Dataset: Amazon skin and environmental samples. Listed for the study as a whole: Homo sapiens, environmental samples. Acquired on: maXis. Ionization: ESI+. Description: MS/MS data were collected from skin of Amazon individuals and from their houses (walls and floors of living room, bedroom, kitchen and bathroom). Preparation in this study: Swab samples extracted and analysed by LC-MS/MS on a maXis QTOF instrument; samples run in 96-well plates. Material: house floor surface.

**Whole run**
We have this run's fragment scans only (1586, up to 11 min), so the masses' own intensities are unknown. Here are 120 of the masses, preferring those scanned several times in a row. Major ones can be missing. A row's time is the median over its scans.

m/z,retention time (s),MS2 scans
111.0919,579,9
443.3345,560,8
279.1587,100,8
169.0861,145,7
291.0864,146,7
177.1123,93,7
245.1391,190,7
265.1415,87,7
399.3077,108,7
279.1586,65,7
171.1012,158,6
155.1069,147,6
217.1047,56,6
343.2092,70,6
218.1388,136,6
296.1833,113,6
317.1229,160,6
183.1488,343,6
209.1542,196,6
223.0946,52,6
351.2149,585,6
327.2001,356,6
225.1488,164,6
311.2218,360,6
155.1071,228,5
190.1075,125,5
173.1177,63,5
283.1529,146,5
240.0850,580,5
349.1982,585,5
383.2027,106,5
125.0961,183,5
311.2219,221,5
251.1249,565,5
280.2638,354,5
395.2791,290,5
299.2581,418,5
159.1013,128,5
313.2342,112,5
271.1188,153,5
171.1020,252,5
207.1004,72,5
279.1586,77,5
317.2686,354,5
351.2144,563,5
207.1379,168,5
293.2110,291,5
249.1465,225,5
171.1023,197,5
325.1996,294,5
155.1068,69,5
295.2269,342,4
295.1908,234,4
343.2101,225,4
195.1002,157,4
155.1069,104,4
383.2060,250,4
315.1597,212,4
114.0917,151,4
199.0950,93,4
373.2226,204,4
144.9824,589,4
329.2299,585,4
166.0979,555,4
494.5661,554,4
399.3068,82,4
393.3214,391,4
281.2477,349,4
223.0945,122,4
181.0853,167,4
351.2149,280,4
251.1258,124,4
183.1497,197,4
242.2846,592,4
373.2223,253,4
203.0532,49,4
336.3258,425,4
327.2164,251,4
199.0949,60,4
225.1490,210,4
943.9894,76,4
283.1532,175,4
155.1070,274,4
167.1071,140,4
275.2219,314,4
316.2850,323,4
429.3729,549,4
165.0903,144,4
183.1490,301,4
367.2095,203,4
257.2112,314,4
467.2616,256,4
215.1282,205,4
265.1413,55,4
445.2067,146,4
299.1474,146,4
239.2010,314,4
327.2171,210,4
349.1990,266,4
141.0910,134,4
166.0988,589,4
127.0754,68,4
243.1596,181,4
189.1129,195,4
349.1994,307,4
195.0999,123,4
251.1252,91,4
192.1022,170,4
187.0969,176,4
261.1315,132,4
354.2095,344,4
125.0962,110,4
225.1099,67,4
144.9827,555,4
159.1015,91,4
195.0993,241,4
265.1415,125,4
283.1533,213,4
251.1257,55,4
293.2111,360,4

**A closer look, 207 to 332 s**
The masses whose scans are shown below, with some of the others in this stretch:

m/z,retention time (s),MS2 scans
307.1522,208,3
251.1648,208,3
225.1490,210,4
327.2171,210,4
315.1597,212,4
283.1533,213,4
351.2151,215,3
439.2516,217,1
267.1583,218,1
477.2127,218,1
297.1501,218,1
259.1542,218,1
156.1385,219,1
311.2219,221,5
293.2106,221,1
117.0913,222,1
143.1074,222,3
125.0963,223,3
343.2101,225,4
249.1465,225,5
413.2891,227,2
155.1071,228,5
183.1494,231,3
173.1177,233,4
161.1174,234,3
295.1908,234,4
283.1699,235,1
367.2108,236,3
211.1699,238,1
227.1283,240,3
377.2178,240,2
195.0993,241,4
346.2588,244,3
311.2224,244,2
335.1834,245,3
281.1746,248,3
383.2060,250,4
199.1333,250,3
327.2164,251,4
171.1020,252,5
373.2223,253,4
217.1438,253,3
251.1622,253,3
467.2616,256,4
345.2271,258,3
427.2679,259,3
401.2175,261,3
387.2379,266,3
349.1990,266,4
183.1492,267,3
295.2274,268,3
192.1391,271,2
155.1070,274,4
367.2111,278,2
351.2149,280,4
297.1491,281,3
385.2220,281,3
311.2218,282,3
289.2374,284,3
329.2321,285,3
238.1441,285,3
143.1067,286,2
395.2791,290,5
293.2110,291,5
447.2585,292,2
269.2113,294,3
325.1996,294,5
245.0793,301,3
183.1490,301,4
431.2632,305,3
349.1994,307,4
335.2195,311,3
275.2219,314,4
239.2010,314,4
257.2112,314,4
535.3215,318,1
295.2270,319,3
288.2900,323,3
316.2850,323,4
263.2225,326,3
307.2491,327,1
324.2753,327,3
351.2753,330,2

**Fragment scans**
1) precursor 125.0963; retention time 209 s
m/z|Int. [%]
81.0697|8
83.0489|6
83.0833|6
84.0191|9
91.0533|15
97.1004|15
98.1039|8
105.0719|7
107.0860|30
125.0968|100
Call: Likely formula C8H12O ([M+H]+, ion C8H13O+). Confidence 0.90.
Possible structures for C8H12O [M+H]+ (probability): 2E,7-Octadienal, C=CCCCC=CC=O 0.11; 6-methylhepta-4,6-dien-3-one, C=C(C)C=CC(=O)CC 0.05; octa-3,6-dien-2-one, CC=CCC=CC(C)=O 0.04; 5-methylidenehept-6-en-2-one, C=CC(=C)CCC(C)=O 0.04; other 0.76
Annotated peaks: m/z 81.0697 C6H9+ loss of C2H4O; m/z 83.0489 C5H7O+ loss of C3H6; m/z 91.0533 C7H7+; m/z 97.1004 C7H13+ loss of CO; m/z 107.0860 C8H11+ loss of H2O; m/z 125.0968 C8H13O+ (precursor)

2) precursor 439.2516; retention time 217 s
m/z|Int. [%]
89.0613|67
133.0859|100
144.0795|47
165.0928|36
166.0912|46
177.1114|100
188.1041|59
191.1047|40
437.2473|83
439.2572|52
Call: Formula: undetermined. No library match.

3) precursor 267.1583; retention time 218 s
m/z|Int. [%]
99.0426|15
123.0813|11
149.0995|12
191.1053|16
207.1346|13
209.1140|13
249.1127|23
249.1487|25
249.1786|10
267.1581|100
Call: Tentative composition C15H23O4+.

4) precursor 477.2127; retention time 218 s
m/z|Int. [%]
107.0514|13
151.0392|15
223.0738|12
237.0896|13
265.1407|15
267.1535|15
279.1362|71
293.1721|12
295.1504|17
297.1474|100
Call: Tentative composition C25H33O9+. A better scan would help confirm this. Confidence 0.86.
Annotated peaks: m/z 151.0392 C8H7O3+; m/z 237.0896 C16H13O2+; m/z 279.1362 C19H19O2+ loss of C6H14O7; m/z 297.1474 C19H21O3+ loss of C6H12O6

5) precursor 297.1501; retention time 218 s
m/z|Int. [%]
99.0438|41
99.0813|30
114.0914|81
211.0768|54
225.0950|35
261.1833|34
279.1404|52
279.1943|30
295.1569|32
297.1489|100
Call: The ion is C19H21O3+. A better scan would help confirm this.

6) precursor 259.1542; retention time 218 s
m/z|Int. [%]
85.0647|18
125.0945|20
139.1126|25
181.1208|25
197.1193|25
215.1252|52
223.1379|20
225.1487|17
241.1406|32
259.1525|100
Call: Tentative composition C13H23O5+. Another ion of the same compound would help confirm this. Much of the strong signal is not assigned to this ion.

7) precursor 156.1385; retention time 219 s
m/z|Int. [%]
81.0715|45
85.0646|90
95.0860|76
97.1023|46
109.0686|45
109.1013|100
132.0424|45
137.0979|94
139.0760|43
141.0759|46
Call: The ion is C9H18NO+. Much of the strong signal is not assigned to this ion.

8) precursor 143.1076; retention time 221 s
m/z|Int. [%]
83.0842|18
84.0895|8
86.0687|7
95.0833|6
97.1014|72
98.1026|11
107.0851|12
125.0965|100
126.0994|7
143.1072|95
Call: Likely formula C8H14O2 ([M+H]+, ion C8H15O2+). Confidence 0.97. Likely class: Lactones.
Possible structures for C8H14O2 [M+H]+ (probability): CCCC1CCCC(=O)O1 0.21; gamma-Octanolactone, CCCCC1CCC(=O)O1 0.12; other 0.67
Annotated peaks: m/z 97.1014 C7H13+ loss of CH2O2; m/z 107.0851 C8H11+ loss of 2 H2O; m/z 125.0965 C8H13O+ loss of H2O; m/z 143.1072 C8H15O2+ (precursor)

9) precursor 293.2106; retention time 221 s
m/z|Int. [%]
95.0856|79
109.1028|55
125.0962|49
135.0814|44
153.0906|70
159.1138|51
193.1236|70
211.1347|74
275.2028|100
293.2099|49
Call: Tentative composition C18H29O3+.

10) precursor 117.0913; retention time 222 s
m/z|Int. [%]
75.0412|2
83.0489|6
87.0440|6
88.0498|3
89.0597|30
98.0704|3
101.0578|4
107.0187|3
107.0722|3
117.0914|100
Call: Likely formula C6H12O2 ([M+H]+, ion C6H13O2+). A better scan would help confirm this. Confidence 0.93.
Possible structures for C6H12O2 [M+H]+ (probability): hexanoate, CCCCCC(=O)O 0.25; 2-Methylvaleric Acid, CCCC(C)C(=O)O 0.09; CCC(C)CC(=O)O 0.06; 2-ethylbutyric acid, CCC(CC)C(=O)O 0.05; 4-Methylvaleric acid, CC(C)CCC(=O)O 0.05; other 0.50
Annotated peaks: m/z 83.0489 C5H7O+; m/z 87.0440 C4H7O2+ loss of C2H6; m/z 89.0597 C4H9O2+ loss of C2H4; m/z 117.0914 C6H13O2+ (precursor)

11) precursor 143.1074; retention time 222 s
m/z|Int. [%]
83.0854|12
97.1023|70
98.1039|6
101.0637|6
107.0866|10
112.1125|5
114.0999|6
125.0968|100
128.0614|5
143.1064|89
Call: Likely formula C8H14O2 ([M+H]+, ion C8H15O2+). Confidence 0.75. Likely class: Lactones. A better scan would help confirm this.
Possible structures for C8H14O2 [M+H]+ (probability): CCCC1CCCC(=O)O1 0.26; gamma-Octanolactone, CCCCC1CCC(=O)O1 0.12; 6,7-dimethyloxepan-2-one, CC1CCCC(=O)OC1C 0.05; other 0.57
Annotated peaks: m/z 83.0854 C6H11+ loss of C2H4O2; m/z 97.1023 C7H13+ loss of CH2O2; m/z 125.0968 C8H13O+ loss of H2O; m/z 143.1064 C8H15O2+ (precursor)

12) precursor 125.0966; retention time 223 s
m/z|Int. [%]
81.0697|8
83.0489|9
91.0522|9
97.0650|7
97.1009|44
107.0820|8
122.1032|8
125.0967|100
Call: The ion is C8H13O+. Confidence 1.00.
Annotated peaks: m/z 81.0697 C6H9+ loss of C2H4O; m/z 83.0489 C5H7O+ loss of C3H6; m/z 97.0650 C6H9O+ loss of C2H4; m/z 97.1009 C7H13+ loss of CO; m/z 125.0967 C8H13O+ (precursor)

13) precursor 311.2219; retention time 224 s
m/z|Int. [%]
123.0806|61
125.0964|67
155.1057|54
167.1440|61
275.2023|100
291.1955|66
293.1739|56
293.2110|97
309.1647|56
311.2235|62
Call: The ion is C18H31O4+. Confidence 0.98.
Annotated peaks: m/z 123.0806 C8H11O+ loss of C10H20O3; m/z 125.0964 C8H13O+ loss of C10H18O3; m/z 155.1057 C9H15O2+ loss of C9H16O2; m/z 167.1440 C11H19O+ loss of C7H12O3; m/z 275.2023 C18H27O2+ loss of 2 H2O; m/z 293.2110 C18H29O3+ loss of H2O; m/z 311.2235 C18H31O4+ (precursor)

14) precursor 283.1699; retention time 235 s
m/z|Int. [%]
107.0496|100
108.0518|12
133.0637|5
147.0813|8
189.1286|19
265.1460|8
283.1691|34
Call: The ion is C19H23O2+. Confidence 1.00.
Possible structures for C19H24O3 [M+H-H2O]+ (probability): Centrolobol, Oc1ccc(CCCCC(O)CCc2ccc(O)cc2)cc1 0.10; other 0.90
Annotated peaks: m/z 107.0496 C7H7O+ loss of C12H16O; m/z 133.0637 C9H9O+ loss of C10H14O; m/z 147.0813 C10H11O+ loss of C9H12O; m/z 189.1286 C13H17O+ loss of C6H6O; m/z 283.1691 C19H23O2+ (precursor)

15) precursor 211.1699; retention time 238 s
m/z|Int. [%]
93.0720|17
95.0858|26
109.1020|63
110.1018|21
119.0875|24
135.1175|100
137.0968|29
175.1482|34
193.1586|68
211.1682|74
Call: The ion is C13H23O2+. Confidence 1.00.
Annotated peaks: m/z 95.0858 C7H11+ loss of C6H12O2; m/z 109.1020 C8H13+ loss of C5H10O2; m/z 135.1175 C10H15+ loss of C3H8O2; m/z 137.0968 C9H13O+ loss of C4H10O; m/z 175.1482 C13H19+ loss of 2 H2O; m/z 193.1586 C13H21O+ loss of H2O; m/z 211.1682 C13H23O2+ (precursor)

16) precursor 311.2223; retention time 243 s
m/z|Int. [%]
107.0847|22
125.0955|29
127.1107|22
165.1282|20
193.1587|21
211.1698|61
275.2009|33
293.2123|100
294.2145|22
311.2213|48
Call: The ion is C18H31O4+. Confidence 0.98.
Annotated peaks: m/z 107.0847 C8H11+; m/z 125.0955 C8H13O+ loss of C10H18O3; m/z 165.1282 C11H17O+ loss of C7H14O3; m/z 193.1587 C13H21O+ loss of C5H10O3; m/z 211.1698 C13H23O2+ loss of C5H8O2; m/z 275.2009 C18H27O2+ loss of 2 H2O; m/z 293.2123 C18H29O3+ loss of H2O; m/z 311.2213 C18H31O4+ (precursor)

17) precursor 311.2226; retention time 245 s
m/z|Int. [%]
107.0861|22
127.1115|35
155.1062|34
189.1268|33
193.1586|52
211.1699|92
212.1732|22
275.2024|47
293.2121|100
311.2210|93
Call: The ion is C18H31O4+. Confidence 0.99.
Annotated peaks: m/z 107.0861 C8H11+; m/z 127.1115 C8H15O+ loss of C10H16O3; m/z 155.1062 C9H15O2+ loss of C9H16O2; m/z 193.1586 C13H21O+ loss of C5H10O3; m/z 211.1699 C13H23O2+ loss of C5H8O2; m/z 275.2024 C18H27O2+ loss of 2 H2O; m/z 293.2121 C18H29O3+ loss of H2O; m/z 311.2210 C18H31O4+ (precursor)

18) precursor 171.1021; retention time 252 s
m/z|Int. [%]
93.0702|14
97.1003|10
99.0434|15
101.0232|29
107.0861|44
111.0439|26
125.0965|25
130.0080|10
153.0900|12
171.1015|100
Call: The ion is C9H15O3+. Confidence 1.00.
Annotated peaks: m/z 93.0702 C7H9+ loss of C2H6O3; m/z 97.1003 C7H13+ loss of C2H2O3; m/z 99.0434 C5H7O2+ loss of C4H8O; m/z 101.0232 C4H5O3+ loss of C5H10; m/z 107.0861 C8H11+ loss of CH2O2 + H2O; m/z 111.0439 C6H7O2+ loss of C3H8O; m/z 125.0965 C8H13O+ loss of CH2O2; m/z 153.0900 C9H13O2+ loss of H2O; m/z 171.1015 C9H15O3+ (precursor)

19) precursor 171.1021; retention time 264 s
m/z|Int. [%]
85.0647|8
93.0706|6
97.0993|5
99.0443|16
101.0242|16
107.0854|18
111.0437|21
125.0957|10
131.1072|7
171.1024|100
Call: The ion is C9H15O3+. Confidence 1.00.
Annotated peaks: m/z 85.0647 C5H9O+ loss of C4H6O2; m/z 93.0706 C7H9+ loss of C2H6O3; m/z 99.0443 C5H7O2+ loss of C4H8O; m/z 101.0242 C4H5O3+ loss of C5H10; m/z 107.0854 C8H11+ loss of CH2O2 + H2O; m/z 111.0437 C6H7O2+ loss of C3H8O; m/z 125.0957 C8H13O+ loss of CH2O2; m/z 171.1024 C9H15O3+ (precursor)

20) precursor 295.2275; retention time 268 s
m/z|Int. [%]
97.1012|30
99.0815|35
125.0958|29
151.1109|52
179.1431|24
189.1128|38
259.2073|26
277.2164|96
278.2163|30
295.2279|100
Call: The ion is C18H31O3+. Confidence 0.99.
Annotated peaks: m/z 97.1012 C7H13+ loss of C11H18O3; m/z 125.0958 C8H13O+ loss of C10H18O2; m/z 151.1109 C10H15O+ loss of C8H16O2; m/z 179.1431 C12H19O+ loss of C6H12O2; m/z 259.2073 C18H27O+ loss of 2 H2O; m/z 277.2164 C18H29O2+ loss of H2O; m/z 295.2279 C18H31O3+ (precursor)

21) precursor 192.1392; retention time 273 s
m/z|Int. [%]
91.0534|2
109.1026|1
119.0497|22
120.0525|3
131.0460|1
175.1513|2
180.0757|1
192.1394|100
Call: The ion is C12H18NO+. Confidence 0.99. Likely class: Benzene and substituted derivatives.
Annotated peaks: m/z 91.0534 C7H7+ loss of C5H11NO; m/z 119.0497 C8H7O+ loss of C4H11N; m/z 192.1394 C12H18NO+ (precursor)

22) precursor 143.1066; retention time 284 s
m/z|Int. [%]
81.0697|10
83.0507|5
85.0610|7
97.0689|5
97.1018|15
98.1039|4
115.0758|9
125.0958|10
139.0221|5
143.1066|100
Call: Likely formula C8H14O2 ([M+H]+, ion C8H15O2+). Confidence 0.99.
Annotated peaks: m/z 81.0697 C6H9+ loss of C2H6O2; m/z 97.1018 C7H13+ loss of CH2O2; m/z 115.0758 C6H11O2+ loss of C2H4; m/z 125.0958 C8H13O+ loss of H2O; m/z 143.1066 C8H15O2+ (precursor)

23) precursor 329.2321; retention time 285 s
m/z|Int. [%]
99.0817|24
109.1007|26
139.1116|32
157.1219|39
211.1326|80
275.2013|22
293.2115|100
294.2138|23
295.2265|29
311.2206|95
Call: Likely formula C18H32O5 ([M+H]+, ion C18H33O5+). Confidence 0.81.
Annotated peaks: m/z 109.1007 C8H13+; m/z 139.1116 C9H15O+ loss of C9H18O4; m/z 157.1219 C9H17O2+ loss of C9H16O3; m/z 211.1326 C12H19O3+ loss of C6H14O2; m/z 275.2013 C18H27O2+ loss of 3 H2O; m/z 293.2115 C18H29O3+ loss of 2 H2O; m/z 311.2206 C18H31O4+ loss of H2O

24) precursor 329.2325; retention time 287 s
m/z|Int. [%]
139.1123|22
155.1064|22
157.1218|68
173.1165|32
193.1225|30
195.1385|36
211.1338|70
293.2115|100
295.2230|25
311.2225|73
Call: Likely formula C18H32O5 ([M+H]+, ion C18H33O5+). Confidence 0.81.
Annotated peaks: m/z 139.1123 C9H15O+ loss of C9H18O4; m/z 155.1064 C9H15O2+ loss of C9H18O3; m/z 157.1218 C9H17O2+ loss of C9H16O3; m/z 173.1165 C9H17O3+ loss of C9H16O2; m/z 195.1385 C12H19O2+ loss of C6H14O3; m/z 211.1338 C12H19O3+ loss of C6H14O2; m/z 293.2115 C18H29O3+ loss of 2 H2O; m/z 311.2225 C18H31O4+ loss of H2O

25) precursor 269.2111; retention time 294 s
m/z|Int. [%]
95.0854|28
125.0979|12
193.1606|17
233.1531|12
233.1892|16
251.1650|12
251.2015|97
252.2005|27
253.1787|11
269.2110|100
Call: The ion is C16H29O3+. Confidence 0.96.
Possible structures for C16H28O3 [M+H]+ (probability): NP45, CC1(C)CCCC2(C)C1CCC(C)(O)C2CC(=O)O 0.33; other 0.67
Annotated peaks: m/z 95.0854 C7H11+ loss of C9H18O3; m/z 233.1892 C16H25O+ loss of 2 H2O; m/z 251.2015 C16H27O2+ loss of H2O; m/z 253.1787 C15H25O3+ loss of CH4; m/z 269.2110 C16H29O3+ (precursor)

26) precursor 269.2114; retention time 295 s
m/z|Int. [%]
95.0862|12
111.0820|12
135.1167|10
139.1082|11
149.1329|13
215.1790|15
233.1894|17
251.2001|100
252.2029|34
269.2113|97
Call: The ion is C16H29O3+. Confidence 1.00.
Annotated peaks: m/z 95.0862 C7H11+ loss of C9H18O3; m/z 135.1167 C10H15+ loss of C6H14O3; m/z 149.1329 C11H17+ loss of C5H12O3; m/z 215.1790 C16H23+ loss of 3 H2O; m/z 233.1894 C16H25O+ loss of 2 H2O; m/z 251.2001 C16H27O2+ loss of H2O; m/z 269.2113 C16H29O3+ (precursor)

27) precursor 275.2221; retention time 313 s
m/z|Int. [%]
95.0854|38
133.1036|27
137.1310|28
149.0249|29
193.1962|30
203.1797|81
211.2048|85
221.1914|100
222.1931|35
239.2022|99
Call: Likely formula C15H30O4 ([M+H]+, ion C15H31O4+). Confidence 0.93.
Annotated peaks: m/z 95.0854 C7H11+; m/z 193.1962 C14H25+; m/z 203.1797 C15H23+; m/z 211.2048 C14H27O+ loss of CH2O2 + H2O; m/z 221.1914 C15H25O+ loss of 3 H2O

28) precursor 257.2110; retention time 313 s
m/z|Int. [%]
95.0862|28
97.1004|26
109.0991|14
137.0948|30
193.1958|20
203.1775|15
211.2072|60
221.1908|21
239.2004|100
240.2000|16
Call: Comes out with scan 27, and together they fit one molecule, C15H30O4, as [M+H]+ there and [M+H-H2O]+ here. The ion is then C15H29O3+.
Annotated peaks: m/z 95.0862 C7H11+ loss of C8H18O3; m/z 97.1004 C7H13+ loss of C8H16O3; m/z 193.1958 C14H25+ loss of CH2O2 + H2O; m/z 221.1908 C15H25O+ loss of 2 H2O; m/z 239.2004 C15H27O2+ loss of H2O

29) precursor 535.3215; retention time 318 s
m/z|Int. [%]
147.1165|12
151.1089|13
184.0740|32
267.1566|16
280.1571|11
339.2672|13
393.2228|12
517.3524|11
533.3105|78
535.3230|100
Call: Small ions: 147.1165 C11H15+. Formula: undetermined. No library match.

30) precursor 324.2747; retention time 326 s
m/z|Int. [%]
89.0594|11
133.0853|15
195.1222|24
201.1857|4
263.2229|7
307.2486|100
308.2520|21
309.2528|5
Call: Likely formula C16H34O5 ([M+NH4]+, ion C16H38NO5+). Confidence 0.97. Likely class: Organooxygen compounds.
Possible structures for C16H34O5 [M+NH4]+ (probability): CCCCCCCCOCCOCCOCCOCCO 0.47; 2-[2-[2-[2-(6-methylheptoxy)ethoxy]ethoxy]ethoxy]ethanol, CC(C)CCCCCOCCOCCOCCOCCO 0.11; 2-[2-[2-[2-(5-methylheptoxy)ethoxy]ethoxy]ethoxy]ethanol, CCC(C)CCCCOCCOCCOCCOCCO 0.09; 2-[2-[2-[2-(3-methylheptoxy)ethoxy]ethoxy]ethoxy]ethanol, CCCCC(C)CCOCCOCCOCCOCCO 0.06; other 0.27
Annotated peaks: m/z 89.0594 C4H9O2+; m/z 133.0853 C6H13O3+; m/z 195.1222 C8H19O5+ loss of C8H19N; m/z 263.2229 C14H31O4+ loss of C2H7NO; m/z 307.2486 C16H35O5+ loss of NH3

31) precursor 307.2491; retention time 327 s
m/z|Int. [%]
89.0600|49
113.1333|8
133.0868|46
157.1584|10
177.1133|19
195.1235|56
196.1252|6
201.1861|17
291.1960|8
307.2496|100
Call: Comes out with scan 30, and together they fit one molecule, C16H34O5, as [M+NH4]+ there and [M+H]+ here. The ion is then C16H35O5+.
Annotated peaks: m/z 89.0600 C4H9O2+; m/z 113.1333 C8H17+ loss of C8H18O5; m/z 133.0868 C6H13O3+ loss of C10H22O2; m/z 157.1584 C10H21O+ loss of C6H14O4; m/z 177.1133 C8H17O4+ loss of C8H18O; m/z 195.1235 C8H19O5+ loss of C8H16; m/z 201.1861 C12H25O2+ loss of C4H10O3; m/z 307.2496 C16H35O5+ (precursor)

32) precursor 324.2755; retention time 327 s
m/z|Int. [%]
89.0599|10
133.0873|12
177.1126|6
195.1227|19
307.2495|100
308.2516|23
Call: Likely formula C16H34O5 ([M+NH4]+, ion C16H38NO5+). Confidence 1.00. Likely class: Organooxygen compounds.
Possible structures for C16H34O5 [M+NH4]+ (probability): CCCCCCCCOCCOCCOCCOCCO 0.47; 2-[2-[2-[2-(6-methylheptoxy)ethoxy]ethoxy]ethoxy]ethanol, CC(C)CCCCCOCCOCCOCCOCCO 0.11; 2-[2-[2-[2-(5-methylheptoxy)ethoxy]ethoxy]ethoxy]ethanol, CCC(C)CCCCOCCOCCOCCOCCO 0.09; 2-[2-[2-[2-(3-methylheptoxy)ethoxy]ethoxy]ethoxy]ethanol, CCCCC(C)CCOCCOCCOCCOCCO 0.06; other 0.27
Annotated peaks: m/z 89.0599 C4H9O2+; m/z 177.1126 C8H17O4+; m/z 195.1227 C8H19O5+ loss of C8H19N; m/z 307.2495 C16H35O5+ loss of NH3

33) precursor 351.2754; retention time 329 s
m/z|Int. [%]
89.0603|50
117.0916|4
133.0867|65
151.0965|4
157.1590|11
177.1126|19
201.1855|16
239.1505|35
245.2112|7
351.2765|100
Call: Likely formula C18H38O6 ([M+H]+, ion C18H39O6+). Confidence 1.00. Likely class: Organooxygen compounds.
Possible structures for C18H38O6 [M+H]+ (probability): 3,6,9,12,15-Pentaoxatricosan-1-ol, CCCCCCCCOCCOCCOCCOCCOCCO 0.27; other 0.73
Annotated peaks: m/z 89.0603 C4H9O2+; m/z 117.0916 C6H13O2+; m/z 133.0867 C6H13O3+; m/z 151.0965 C6H15O4+; m/z 157.1590 C10H21O+ loss of C8H18O5; m/z 177.1126 C8H17O4+ loss of C10H22O2; m/z 201.1855 C12H25O2+ loss of C6H14O4; m/z 239.1505 C10H23O6+ loss of C8H16; m/z 245.2112 C14H29O3+ loss of C4H10O3; m/z 351.2765 C18H39O6+ (precursor)

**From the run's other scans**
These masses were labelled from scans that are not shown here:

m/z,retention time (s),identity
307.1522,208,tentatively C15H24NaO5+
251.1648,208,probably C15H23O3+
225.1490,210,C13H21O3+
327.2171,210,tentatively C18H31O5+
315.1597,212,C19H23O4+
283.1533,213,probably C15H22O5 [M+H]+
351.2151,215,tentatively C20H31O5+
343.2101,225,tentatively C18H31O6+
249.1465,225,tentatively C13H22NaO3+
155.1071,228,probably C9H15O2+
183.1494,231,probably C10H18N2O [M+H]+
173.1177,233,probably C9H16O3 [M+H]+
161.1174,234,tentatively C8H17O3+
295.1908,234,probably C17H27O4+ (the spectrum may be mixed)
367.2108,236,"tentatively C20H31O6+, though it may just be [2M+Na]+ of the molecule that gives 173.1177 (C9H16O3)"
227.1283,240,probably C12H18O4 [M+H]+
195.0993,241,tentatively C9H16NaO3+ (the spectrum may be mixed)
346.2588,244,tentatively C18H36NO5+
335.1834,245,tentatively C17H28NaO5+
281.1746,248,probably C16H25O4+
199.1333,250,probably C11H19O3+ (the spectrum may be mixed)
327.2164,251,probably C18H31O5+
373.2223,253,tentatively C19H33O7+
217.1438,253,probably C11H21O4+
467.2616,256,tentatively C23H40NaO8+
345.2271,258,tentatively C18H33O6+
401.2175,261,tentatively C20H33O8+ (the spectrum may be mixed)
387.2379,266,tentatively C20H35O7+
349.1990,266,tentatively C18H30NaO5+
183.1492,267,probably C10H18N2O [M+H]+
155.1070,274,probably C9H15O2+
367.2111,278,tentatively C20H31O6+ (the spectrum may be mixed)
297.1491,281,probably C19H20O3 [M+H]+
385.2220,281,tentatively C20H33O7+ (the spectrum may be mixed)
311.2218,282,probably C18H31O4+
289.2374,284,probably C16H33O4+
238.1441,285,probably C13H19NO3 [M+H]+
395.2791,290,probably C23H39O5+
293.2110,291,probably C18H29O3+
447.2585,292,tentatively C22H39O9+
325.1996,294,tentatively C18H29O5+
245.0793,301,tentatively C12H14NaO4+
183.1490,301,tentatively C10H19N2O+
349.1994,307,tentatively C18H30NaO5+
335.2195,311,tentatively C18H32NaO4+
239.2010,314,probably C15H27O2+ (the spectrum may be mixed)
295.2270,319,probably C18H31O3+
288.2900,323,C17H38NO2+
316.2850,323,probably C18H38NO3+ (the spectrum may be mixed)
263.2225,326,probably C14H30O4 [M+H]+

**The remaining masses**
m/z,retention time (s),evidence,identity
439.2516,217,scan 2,unlabelled
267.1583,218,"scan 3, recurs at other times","tentatively C15H23O4+ (perhaps background, or a peak's tail)"
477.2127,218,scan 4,tentatively C25H33O9+
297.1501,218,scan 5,probably C19H21O3+
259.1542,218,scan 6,tentatively C13H23O5+ (the spectrum may be mixed)
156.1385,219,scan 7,probably C9H18NO+ (the spectrum may be mixed)
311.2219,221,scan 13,C18H31O4+
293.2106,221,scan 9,tentatively C18H29O3+
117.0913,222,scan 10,probably C6H12O2 [M+H]+
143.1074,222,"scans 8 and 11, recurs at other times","probably C8H14O2 [M+H]+ (perhaps background, or a peak's tail)"
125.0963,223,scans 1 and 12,probably C8H12O [M+H]+
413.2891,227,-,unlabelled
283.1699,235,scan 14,C19H23O2+
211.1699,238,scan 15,C13H23O2+
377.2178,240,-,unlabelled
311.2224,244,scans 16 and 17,C18H31O4+
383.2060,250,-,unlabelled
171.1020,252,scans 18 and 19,C9H15O3+
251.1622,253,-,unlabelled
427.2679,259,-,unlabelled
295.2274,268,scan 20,C18H31O3+
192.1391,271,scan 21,C12H18NO+
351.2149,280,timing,probably [M+Na]+ of the molecule that gives 329.2321 (C18H32O5)
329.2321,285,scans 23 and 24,probably C18H32O5 [M+H]+
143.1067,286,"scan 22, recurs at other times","probably C8H14O2 [M+H]+ (perhaps background, or a peak's tail)"
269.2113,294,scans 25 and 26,C16H29O3+
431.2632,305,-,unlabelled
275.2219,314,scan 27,probably C15H30O4 [M+H]+
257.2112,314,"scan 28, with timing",probably [M+H-H2O]+ of the molecule that gives 275.2219 (C15H30O4)
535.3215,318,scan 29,unlabelled
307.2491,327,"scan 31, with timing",probably [M+H]+ of the molecule that gives 324.2753 (C16H34O5)
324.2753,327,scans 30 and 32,probably C16H34O5 [M+NH4]+
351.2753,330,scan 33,probably C18H38O6 [M+H]+

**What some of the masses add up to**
- At 285 s, 2 masses probably come from one molecule, C18H32O5: 329.2321 [M+H]+ and 351.2149 [M+Na]+.
- At 314 s, 2 masses probably come from one molecule, C15H30O4: 275.2219 [M+H]+ and 257.2112 [M+H-H2O]+.
- At 327 s, 2 masses probably come from one molecule, C16H34O5: 324.2753 [M+NH4]+ and 307.2491 [M+H]+.